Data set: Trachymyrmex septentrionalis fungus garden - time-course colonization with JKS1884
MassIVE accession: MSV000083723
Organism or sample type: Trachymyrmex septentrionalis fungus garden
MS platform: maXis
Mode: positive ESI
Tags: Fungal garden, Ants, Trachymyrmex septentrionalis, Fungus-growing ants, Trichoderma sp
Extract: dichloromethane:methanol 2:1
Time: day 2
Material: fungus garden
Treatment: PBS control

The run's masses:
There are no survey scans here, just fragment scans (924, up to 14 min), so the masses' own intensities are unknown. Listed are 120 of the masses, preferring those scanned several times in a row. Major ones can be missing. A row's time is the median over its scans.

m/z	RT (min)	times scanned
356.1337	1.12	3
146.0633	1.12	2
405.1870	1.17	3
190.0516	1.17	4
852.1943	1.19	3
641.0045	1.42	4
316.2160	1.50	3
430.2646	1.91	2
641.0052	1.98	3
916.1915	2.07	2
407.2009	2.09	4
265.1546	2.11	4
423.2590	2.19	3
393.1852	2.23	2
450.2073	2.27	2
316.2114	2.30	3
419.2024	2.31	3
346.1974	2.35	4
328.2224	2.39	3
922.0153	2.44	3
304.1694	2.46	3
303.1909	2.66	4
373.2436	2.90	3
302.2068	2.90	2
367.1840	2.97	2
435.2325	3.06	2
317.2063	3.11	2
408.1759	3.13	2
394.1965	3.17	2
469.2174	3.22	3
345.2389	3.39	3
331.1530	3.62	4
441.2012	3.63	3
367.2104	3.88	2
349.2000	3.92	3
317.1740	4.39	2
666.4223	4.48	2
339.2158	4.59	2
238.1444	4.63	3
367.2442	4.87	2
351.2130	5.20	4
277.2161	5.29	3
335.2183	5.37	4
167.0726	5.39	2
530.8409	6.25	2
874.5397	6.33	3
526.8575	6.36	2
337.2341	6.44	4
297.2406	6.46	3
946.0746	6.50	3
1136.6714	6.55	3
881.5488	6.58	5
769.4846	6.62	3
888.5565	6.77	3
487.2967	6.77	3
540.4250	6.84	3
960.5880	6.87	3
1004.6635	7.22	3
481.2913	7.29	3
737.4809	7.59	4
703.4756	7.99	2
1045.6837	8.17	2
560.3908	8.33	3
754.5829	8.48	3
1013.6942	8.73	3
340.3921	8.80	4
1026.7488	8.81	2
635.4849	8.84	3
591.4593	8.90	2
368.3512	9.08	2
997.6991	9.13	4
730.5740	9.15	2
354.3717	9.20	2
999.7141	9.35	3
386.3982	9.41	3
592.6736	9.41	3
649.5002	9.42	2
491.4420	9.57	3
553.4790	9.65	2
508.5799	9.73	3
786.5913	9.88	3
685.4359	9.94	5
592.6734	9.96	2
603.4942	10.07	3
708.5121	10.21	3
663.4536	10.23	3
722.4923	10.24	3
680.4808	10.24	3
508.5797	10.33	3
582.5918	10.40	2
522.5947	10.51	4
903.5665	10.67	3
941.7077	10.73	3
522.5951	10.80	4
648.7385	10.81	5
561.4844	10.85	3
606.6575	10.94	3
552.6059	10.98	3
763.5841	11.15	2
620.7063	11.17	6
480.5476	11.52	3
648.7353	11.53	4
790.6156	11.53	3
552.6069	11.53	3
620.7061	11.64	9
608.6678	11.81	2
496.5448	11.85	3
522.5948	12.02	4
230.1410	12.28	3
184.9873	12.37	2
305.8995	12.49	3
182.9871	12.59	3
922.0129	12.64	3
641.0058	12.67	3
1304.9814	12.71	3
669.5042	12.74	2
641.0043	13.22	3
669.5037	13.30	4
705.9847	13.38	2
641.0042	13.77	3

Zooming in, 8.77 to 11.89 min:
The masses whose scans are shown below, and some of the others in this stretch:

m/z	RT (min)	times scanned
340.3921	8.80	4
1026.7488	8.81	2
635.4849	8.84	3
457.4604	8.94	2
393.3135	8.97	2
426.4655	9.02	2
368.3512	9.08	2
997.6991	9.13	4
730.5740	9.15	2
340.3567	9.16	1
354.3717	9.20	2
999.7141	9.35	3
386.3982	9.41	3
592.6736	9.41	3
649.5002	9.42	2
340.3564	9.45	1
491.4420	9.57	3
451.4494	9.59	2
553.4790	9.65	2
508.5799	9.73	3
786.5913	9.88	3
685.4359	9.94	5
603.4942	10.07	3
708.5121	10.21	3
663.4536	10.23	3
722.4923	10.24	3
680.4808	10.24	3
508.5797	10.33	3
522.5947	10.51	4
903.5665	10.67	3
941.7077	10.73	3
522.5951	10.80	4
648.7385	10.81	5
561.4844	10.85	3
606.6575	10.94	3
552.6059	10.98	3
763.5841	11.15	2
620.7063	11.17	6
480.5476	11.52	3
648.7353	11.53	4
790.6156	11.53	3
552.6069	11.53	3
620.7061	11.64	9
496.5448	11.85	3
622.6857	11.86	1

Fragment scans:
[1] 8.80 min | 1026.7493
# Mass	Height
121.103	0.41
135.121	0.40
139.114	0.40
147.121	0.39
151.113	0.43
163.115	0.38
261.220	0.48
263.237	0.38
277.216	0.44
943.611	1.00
Ion formula probably C61H105NO9P+. A better scan would help confirm this.
Peaks:
m/z 277.216 C18H29O2+
m/z 263.237 C18H31O+
m/z 151.113 C10H15O+
m/z 121.103 C9H13+

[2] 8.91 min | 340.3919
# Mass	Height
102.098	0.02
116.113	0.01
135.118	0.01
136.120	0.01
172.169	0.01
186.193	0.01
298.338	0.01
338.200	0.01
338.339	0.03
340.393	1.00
Ion formula probably C23H50N+. A better scan would help confirm this.

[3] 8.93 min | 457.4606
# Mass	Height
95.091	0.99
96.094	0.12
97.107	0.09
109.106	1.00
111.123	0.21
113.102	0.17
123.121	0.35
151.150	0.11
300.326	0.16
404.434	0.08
Likely formula C29H60O3 ([M+H]+, ion C29H61O3+). Some main peaks are unassigned, so the spectrum may be mixed.

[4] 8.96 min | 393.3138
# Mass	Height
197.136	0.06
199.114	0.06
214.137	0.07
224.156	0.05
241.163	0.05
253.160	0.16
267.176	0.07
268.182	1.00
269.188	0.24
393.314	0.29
Ion formula probably C28H41O+. A better scan would help confirm this.

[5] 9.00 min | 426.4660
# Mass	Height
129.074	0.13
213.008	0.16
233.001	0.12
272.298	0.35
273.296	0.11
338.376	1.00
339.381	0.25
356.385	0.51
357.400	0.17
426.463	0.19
Ion formula probably C28H60NO+.

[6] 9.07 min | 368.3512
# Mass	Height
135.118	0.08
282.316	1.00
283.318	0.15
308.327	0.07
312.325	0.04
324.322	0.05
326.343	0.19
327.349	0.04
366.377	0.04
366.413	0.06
The ion is C23H46NO2+. A better scan would help confirm this.
Peaks:
m/z 326.343 C21H44NO+ (loss of C2H2O)
m/z 282.316 C19H40N+ (loss of C4H6O2)
m/z 135.118 C10H15+

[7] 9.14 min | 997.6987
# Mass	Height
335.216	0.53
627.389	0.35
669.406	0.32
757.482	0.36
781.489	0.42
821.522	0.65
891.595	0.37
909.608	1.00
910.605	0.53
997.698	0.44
Ion formula probably C61H99NaO7P+. Another ion of the same compound would help confirm this.

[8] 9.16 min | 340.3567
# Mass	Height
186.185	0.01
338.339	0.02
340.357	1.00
The ion is C22H46NO+. A better scan would help confirm this.

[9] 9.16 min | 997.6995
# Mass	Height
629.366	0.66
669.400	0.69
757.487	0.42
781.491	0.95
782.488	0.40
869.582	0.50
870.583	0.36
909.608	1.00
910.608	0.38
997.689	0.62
Ion formula probably C61H99NaO7P+. Another ion of the same compound would help confirm this.

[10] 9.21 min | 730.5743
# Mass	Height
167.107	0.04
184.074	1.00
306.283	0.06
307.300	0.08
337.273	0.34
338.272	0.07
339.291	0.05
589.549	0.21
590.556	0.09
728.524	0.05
Ion formula probably C41H81NO7P+. Class: Glycerophospholipids.
Peaks:
m/z 590.556 C38H72NO3+
m/z 339.291 C21H39O3+
m/z 338.272 C20H36NO3+
m/z 307.300 C21H39O+
m/z 306.283 C20H36NO+
m/z 184.074 C5H15NO4P+
m/z 167.107 C10H15O2+

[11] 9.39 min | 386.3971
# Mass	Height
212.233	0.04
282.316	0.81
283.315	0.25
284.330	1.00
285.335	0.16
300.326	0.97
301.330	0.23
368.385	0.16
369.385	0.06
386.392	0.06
Ion formula probably C24H52NO2+. Another ion of the same compound would help confirm this.

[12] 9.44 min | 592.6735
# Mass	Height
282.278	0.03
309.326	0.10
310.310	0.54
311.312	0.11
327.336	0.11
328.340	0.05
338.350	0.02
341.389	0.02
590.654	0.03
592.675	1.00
Ion formula probably C41H86N+.

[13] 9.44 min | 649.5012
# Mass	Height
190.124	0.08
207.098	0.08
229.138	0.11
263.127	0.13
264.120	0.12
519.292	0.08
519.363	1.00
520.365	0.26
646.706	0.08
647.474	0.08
Ion formula probably C37H70NaO7+. A better scan would help confirm this.

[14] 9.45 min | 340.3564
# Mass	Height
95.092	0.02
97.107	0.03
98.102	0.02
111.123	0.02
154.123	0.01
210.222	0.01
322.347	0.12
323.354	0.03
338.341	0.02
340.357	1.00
Likely formula C22H45NO ([M+H]+, ion C22H46NO+).
Chance of each structure for C22H45NO [M+H]+:
2-[[(Z)-icos-11-enyl]amino]ethanol, CCCCCCCCC=CCCCCCCCCCCNCCO, p=28%
3-(nonadec-1-enylamino)propan-1-ol, CCCCCCCCCCCCCCCCCC=CNCCCO, p=6%
CCCCCCCCCCCCCCCCC1CCC(O)C(C)N1 (in silico), p=3%
something else, p=63%
Peaks:
m/z 340.357 precursor
m/z 322.347 C22H44N+ (loss of H2O)
m/z 210.222 C14H28N+

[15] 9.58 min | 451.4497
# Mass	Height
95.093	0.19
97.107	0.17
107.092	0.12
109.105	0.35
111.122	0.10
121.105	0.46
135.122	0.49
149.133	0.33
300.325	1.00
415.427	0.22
Ion formula probably C30H59O2+. A better scan would help confirm this. Some main peaks are unassigned, so the spectrum may be mixed.

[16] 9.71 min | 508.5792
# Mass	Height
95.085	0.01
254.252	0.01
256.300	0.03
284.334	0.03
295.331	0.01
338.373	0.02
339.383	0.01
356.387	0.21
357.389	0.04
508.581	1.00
Ion formula probably C35H74N+. A better scan would help confirm this.

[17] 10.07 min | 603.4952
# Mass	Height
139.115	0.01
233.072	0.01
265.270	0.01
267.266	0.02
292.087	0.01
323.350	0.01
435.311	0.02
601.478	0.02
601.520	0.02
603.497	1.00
Ion formula probably C38H67O5+. A better scan would help confirm this.

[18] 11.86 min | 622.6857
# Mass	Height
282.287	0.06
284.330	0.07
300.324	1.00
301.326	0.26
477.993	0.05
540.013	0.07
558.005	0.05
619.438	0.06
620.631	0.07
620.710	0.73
Ion formula probably C42H88NO+.

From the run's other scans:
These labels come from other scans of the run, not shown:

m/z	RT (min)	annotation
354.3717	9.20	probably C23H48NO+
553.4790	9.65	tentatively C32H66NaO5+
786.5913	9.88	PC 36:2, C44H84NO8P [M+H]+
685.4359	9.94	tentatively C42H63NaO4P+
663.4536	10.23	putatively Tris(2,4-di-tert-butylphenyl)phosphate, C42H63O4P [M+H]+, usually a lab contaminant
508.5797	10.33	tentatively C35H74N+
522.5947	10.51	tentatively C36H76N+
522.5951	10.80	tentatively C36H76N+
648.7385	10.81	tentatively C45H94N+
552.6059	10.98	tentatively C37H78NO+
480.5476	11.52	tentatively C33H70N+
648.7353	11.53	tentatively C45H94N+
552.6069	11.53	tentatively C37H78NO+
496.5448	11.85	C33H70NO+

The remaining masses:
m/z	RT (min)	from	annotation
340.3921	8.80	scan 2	tentatively C23H50N+
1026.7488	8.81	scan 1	tentatively C61H105NO9P+
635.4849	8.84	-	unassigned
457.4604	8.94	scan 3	probably C29H60O3 [M+H]+ (the spectrum may be mixed)
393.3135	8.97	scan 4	tentatively C28H41O+
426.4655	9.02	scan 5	tentatively C28H60NO+
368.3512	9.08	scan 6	probably C23H46NO2+
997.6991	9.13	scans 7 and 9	tentatively C61H99NaO7P+
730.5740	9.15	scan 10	tentatively C41H81NO7P+
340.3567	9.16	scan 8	probably C22H46NO+
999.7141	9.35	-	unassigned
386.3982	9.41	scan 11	tentatively C24H52NO2+
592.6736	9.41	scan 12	tentatively C41H86N+
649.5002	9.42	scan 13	tentatively C37H70NaO7+
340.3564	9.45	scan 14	probably C22H45NO [M+H]+
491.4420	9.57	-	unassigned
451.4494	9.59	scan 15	tentatively C30H59O2+ (the spectrum may be mixed)
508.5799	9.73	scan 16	tentatively C35H74N+
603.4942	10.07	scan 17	tentatively C38H67O5+
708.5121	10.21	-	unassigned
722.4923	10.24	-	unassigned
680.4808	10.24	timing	probably [M+NH4]+ of the molecule that gives 663.4536 (putatively Tris(2,4-di-tert-butylphenyl)phosphate), usually a lab contaminant
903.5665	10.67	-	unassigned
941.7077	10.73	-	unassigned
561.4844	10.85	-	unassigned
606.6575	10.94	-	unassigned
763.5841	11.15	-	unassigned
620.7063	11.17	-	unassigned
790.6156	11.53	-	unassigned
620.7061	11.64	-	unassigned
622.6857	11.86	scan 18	tentatively C42H88NO+

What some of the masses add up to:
- At 10.23 min, 2 masses probably come from one molecule, putatively Tris(2,4-di-tert-butylphenyl)phosphate (C42H63O4P), usually a lab contaminant: 663.4536 [M+H]+ and 680.4808 [M+NH4]+.